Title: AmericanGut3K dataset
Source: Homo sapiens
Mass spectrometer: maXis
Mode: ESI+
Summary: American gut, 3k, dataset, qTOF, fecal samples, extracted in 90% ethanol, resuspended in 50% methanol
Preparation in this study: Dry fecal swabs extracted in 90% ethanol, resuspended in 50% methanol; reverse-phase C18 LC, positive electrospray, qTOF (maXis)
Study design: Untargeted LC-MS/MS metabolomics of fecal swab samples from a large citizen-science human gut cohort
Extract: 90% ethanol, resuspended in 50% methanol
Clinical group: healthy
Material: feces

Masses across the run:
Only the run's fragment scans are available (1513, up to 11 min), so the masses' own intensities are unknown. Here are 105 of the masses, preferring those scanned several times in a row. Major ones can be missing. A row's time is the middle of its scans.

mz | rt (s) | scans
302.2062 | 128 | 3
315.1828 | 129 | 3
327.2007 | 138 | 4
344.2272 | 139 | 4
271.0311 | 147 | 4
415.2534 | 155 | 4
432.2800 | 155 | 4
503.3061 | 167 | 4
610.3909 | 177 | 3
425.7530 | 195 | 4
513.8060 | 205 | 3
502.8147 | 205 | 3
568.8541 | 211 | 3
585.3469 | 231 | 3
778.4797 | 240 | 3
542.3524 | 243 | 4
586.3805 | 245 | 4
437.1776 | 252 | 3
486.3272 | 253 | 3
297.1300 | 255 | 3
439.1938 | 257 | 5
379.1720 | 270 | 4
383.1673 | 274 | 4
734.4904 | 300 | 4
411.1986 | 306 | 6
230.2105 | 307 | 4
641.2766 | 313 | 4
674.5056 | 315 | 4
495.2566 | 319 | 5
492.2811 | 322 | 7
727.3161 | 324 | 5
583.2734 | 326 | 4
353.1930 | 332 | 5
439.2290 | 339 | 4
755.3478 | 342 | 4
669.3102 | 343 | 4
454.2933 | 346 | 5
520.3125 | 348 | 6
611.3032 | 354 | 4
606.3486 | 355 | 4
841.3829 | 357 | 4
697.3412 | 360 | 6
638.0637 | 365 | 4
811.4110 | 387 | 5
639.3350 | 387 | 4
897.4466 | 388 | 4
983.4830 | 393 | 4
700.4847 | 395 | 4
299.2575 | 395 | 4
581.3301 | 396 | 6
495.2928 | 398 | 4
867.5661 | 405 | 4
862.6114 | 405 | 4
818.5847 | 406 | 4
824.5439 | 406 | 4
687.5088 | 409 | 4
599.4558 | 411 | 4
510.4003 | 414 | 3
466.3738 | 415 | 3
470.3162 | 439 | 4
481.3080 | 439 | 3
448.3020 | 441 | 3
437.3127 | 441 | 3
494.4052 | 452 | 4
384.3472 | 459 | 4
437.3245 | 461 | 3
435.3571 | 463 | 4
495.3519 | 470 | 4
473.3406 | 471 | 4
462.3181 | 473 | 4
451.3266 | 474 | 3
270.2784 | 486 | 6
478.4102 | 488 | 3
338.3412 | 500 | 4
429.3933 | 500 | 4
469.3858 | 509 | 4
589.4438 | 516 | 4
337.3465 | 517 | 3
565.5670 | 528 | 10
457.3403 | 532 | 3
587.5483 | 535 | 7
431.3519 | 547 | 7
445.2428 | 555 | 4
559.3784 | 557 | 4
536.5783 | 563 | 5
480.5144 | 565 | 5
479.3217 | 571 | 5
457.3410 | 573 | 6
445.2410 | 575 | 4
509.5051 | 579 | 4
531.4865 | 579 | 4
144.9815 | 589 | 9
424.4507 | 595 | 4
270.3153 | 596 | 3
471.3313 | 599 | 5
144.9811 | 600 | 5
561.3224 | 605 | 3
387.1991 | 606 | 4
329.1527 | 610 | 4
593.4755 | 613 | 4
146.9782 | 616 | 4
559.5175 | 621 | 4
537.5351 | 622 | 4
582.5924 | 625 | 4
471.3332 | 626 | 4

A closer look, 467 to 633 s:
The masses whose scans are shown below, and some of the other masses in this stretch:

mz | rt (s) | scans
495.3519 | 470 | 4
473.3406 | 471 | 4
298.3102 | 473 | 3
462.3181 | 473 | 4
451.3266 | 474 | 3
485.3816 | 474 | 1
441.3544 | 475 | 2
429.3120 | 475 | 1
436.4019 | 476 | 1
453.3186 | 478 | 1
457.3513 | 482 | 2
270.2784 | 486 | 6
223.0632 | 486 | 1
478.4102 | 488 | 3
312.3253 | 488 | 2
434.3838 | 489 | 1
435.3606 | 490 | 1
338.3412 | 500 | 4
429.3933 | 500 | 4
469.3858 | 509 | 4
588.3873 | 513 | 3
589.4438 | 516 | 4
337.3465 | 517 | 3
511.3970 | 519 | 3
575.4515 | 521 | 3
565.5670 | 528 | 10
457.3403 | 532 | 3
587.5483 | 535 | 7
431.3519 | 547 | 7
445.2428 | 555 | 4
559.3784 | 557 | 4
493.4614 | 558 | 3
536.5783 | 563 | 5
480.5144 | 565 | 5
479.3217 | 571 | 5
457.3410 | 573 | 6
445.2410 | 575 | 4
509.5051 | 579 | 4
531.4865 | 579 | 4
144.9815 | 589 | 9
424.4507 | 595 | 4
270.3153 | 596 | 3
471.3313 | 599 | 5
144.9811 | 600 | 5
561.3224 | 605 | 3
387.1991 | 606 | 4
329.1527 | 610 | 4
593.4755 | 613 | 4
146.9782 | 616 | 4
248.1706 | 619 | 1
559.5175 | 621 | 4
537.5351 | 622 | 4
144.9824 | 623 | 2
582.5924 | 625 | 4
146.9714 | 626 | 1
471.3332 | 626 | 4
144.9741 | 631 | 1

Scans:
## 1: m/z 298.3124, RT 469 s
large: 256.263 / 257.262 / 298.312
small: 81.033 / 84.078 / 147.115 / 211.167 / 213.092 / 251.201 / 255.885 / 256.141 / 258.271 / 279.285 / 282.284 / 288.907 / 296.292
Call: Ion C19H40NO+, likely [M+H]+ of C19H39NO; structure open. Estimated probability 0.90. Class: Fatty Acyls. This scan alone may not settle the call.
Peak formulas, by exact mass: 256.263 = C16H34NO+ loss of C3H6; 298.312 = precursor

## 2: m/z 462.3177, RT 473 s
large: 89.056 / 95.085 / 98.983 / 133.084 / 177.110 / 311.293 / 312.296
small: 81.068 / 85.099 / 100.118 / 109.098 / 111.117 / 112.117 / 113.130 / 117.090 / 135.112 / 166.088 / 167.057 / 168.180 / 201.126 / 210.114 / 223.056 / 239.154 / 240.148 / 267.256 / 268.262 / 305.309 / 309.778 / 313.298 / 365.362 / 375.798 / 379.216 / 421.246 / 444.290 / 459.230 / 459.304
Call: Ion formula probably C27H44NO5+. This scan alone may not settle the call. Estimated probability 0.80.
Chance of each structure for C27H40O5 [M+NH4]+: CC1CCC2(OC1)OC1CC3C4CCC5CC(O)CCC5(C)C4C(=O)C(=O)C3(C)C1C2C (10%); CC1COC2(OC3CC4C5CCC6CC(O)CCC6(C)C5CC(=O)C4(C)C3C2C)C(=O)C1 (7%); Nummularogenin, CC1CCC2(OC1)OC1CC3C4CCC5CC(O)C(=O)CC5(C)C4CC(=O)C3(C)C1C2C (3%); something else (80%)
Peak formulas, by exact mass: 95.085 = C7H11+; 268.262 = C17H34NO+; 311.293 = C20H39O2+

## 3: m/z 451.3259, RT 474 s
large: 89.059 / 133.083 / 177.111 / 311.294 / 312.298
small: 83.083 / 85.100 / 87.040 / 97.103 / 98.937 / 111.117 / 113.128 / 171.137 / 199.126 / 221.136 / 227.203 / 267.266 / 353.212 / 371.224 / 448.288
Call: By mass alone: 111.117 C8H15+, 89.059 C4H9O2+. Commonly read as 89.059 (polyethylene glycol unit), though other structures fit. No confident formula. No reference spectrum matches.

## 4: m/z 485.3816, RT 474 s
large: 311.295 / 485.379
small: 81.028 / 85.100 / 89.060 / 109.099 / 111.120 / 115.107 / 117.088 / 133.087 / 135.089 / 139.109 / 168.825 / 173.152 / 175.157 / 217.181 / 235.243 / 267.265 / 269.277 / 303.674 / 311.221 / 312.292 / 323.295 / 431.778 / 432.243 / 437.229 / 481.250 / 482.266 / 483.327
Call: Ion formula probably C28H53O6+. This scan alone may not settle the call. Estimated probability 0.78.
Chance of each structure for C28H52O6 [M+H]+: C=C(C)C(=O)OCCOCCOCCOC(=O)CCCCCCCCCCCCCCCCC (20%); something else (80%)
Peak formulas, by exact mass: 85.100 = C6H13+; 235.243 = C17H31+; 311.221 = C18H31O4+; 311.295 = C20H39O2+; 323.295 = C21H39O2+; 485.379 = precursor

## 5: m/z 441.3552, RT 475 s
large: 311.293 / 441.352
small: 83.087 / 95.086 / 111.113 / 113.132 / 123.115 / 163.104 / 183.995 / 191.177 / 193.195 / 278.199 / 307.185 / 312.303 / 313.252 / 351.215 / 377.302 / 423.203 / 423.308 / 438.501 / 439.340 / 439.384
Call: By mass alone: 113.132 C8H17+, 95.086 C7H11+. Formula candidates: C26H49O5+ 0.11. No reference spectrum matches.

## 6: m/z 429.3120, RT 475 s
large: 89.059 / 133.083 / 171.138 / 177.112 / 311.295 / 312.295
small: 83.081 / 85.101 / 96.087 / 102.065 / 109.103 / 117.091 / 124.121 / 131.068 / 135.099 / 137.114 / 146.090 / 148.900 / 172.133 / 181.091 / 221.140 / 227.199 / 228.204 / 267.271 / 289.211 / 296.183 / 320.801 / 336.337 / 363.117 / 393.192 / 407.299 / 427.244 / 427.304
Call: By mass alone: 171.138 C10H19O2+, 102.065 C3H8N3O+, 89.059 C4H9O2+, 85.101 C6H13+. Commonly read as 89.059 (polyethylene glycol unit), though other structures fit. No confident formula. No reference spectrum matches.

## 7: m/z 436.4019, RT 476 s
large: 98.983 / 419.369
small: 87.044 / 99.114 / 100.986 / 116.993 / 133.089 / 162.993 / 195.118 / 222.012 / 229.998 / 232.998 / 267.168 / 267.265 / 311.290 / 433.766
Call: Ion formula probably C24H54NO5+. This scan alone may not settle the call. Some main peaks are unassigned, so the spectrum may be mixed.

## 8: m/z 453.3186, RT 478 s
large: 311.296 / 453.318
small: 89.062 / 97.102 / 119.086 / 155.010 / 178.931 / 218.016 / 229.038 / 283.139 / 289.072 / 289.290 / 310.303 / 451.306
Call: Ion formula probably C24H46NaO6+. This scan alone may not settle the call.

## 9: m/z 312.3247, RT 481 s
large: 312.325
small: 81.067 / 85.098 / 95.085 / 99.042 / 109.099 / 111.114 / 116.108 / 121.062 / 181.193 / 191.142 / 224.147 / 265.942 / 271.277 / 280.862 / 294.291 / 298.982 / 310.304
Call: Ion formula probably C20H42NO+. This scan alone may not settle the call.

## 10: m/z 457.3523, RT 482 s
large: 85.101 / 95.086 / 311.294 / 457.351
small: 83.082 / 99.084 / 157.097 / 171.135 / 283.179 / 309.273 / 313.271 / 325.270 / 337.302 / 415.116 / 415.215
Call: Ion formula probably C26H49O6+. Estimated probability 0.55.
Peak formulas, by exact mass: 85.101 = C6H13+; 95.086 = C7H11+; 311.294 = C20H39O2+; 313.271 = C19H37O3+; 457.351 = precursor

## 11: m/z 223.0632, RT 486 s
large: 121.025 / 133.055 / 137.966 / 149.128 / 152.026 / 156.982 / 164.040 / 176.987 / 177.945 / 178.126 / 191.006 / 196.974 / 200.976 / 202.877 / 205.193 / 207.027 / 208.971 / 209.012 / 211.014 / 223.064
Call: Ion formula probably C9H19S3+. This scan alone may not settle the call. Some main peaks are unassigned, so the spectrum may be mixed.

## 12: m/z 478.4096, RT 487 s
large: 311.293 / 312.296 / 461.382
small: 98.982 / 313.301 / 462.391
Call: Ion formula C26H56NO6+; adduct and structure open. Some main peaks are unassigned, so the spectrum may be mixed.

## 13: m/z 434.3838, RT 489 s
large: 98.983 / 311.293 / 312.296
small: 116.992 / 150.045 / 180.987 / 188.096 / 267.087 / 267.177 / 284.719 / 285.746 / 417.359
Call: Ion formula C24H52NO5+; adduct and structure open. Some main peaks are unassigned, so the spectrum may be mixed.

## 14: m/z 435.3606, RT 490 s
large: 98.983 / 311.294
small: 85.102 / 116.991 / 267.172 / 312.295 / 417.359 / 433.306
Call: Ion formula C24H52O4P+; adduct and structure open. This scan alone may not settle the call.

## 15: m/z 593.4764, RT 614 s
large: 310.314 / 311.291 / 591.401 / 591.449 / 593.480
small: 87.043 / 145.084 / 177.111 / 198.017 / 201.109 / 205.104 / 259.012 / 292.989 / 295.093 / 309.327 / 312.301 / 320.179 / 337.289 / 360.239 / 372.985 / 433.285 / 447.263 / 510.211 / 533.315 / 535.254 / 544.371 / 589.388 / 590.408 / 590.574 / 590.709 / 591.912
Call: Ion formula probably C36H65O6+. This scan alone may not settle the call.

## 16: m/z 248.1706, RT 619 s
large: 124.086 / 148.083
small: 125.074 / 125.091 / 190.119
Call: Ion formula probably C12H19N6+. The selected precursor is its M+1 isotope peak. Estimated probability 0.85.

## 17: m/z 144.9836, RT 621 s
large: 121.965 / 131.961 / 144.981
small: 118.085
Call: Reads as inorganic or metal-containing ion. Estimated probability 0.80.

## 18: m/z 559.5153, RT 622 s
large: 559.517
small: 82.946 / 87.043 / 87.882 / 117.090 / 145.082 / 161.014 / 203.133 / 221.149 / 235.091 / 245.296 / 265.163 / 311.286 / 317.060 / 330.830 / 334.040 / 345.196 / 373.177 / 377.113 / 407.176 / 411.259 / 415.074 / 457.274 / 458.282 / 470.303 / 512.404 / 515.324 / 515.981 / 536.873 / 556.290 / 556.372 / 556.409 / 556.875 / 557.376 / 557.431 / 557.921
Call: Ion formula probably C34H68N2NaO2+. Another ion of the same compound would help confirm this.

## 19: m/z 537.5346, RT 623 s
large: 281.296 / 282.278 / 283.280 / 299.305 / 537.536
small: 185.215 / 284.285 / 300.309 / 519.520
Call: Tentatively N-[2-(hexadecanoylamino)ethyl]hexadecanamide, CCCCCCCCCCCCCCCC(=O)NCCNC(=O)CCCCCCCCCCCCCCC or a related isomer (C34H68N2O2, [M+H]+). This scan alone may not settle the call. Estimated probability 0.70.
Peak formulas, by exact mass: 281.296 = C18H37N2+; 282.278 = C18H36NO+; 299.305 = C18H39N2O+; 537.536 = precursor

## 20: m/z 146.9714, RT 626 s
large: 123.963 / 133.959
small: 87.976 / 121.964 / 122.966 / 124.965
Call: Reads as inorganic or metal-containing ion. Estimated probability 0.80.

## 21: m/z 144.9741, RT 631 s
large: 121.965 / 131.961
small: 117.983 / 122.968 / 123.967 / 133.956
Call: Reads as inorganic or metal-containing ion. Estimated probability 0.80.

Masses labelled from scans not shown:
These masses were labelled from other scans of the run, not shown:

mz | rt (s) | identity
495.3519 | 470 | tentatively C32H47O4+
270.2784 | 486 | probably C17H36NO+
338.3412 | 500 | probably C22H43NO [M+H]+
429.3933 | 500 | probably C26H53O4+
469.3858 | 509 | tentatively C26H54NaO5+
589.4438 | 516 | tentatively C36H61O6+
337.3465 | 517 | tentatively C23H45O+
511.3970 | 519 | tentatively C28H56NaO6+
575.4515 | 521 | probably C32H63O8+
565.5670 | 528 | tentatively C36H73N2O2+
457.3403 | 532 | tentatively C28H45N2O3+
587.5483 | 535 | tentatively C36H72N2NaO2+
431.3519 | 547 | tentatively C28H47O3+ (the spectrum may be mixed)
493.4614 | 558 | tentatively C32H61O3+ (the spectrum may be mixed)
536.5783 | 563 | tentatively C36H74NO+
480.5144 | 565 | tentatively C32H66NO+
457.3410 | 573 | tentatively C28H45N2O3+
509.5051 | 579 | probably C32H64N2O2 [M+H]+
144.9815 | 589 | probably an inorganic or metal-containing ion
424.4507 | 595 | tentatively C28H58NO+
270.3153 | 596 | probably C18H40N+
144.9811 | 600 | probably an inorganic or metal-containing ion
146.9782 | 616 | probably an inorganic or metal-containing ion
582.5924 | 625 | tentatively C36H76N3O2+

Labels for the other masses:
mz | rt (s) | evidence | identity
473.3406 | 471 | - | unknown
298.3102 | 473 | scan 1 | probably C19H39NO [M+H]+
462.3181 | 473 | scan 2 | tentatively C27H44NO5+
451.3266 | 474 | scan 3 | unknown
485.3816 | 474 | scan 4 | tentatively C28H53O6+
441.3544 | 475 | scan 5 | unknown
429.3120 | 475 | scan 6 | unknown
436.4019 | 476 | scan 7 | tentatively C24H54NO5+ (the spectrum may be mixed)
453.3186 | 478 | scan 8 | tentatively C24H46NaO6+
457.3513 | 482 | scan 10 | tentatively C26H49O6+
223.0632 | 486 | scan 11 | tentatively C9H19S3+ (the spectrum may be mixed)
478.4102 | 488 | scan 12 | probably C26H56NO6+ (the spectrum may be mixed)
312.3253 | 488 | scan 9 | tentatively C20H42NO+
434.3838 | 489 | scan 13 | probably C24H52NO5+ (the spectrum may be mixed)
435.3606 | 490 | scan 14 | probably C24H52O4P+
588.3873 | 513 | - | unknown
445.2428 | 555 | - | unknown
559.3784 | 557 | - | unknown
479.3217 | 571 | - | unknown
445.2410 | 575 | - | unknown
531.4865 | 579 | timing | probably [M+Na]+ of the molecule that gives 509.5051 (C32H64N2O2)
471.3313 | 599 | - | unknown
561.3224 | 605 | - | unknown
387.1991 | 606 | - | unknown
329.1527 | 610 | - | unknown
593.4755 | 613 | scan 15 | tentatively C36H65O6+
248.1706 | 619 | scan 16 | perhaps an isotope peak of C12H19N6+
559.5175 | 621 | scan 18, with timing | probably [M+Na]+ of the molecule that gives 537.5351 (tentatively N-[2-(hexadecanoylamino)ethyl]hexadecanamide or an isomer), usually a lab contaminant
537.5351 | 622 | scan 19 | tentatively N-[2-(hexadecanoylamino)ethyl]hexadecanamide or an isomer, C34H68N2O2 [M+H]+, usually a lab contaminant
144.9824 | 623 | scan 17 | probably an inorganic or metal-containing ion
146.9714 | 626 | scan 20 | probably an inorganic or metal-containing ion
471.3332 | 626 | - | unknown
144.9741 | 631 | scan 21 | probably an inorganic or metal-containing ion

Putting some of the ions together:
- At 579 s, 2 masses probably come from one molecule, C32H64N2O2: 509.5051 [M+H]+ and 531.4865 [M+Na]+.
- At 622 s, 2 masses probably come from one molecule, tentatively N-[2-(hexadecanoylamino)ethyl]hexadecanamide or an isomer (C34H68N2O2), usually a lab contaminant: 537.5351 [M+H]+ and 559.5175 [M+Na]+.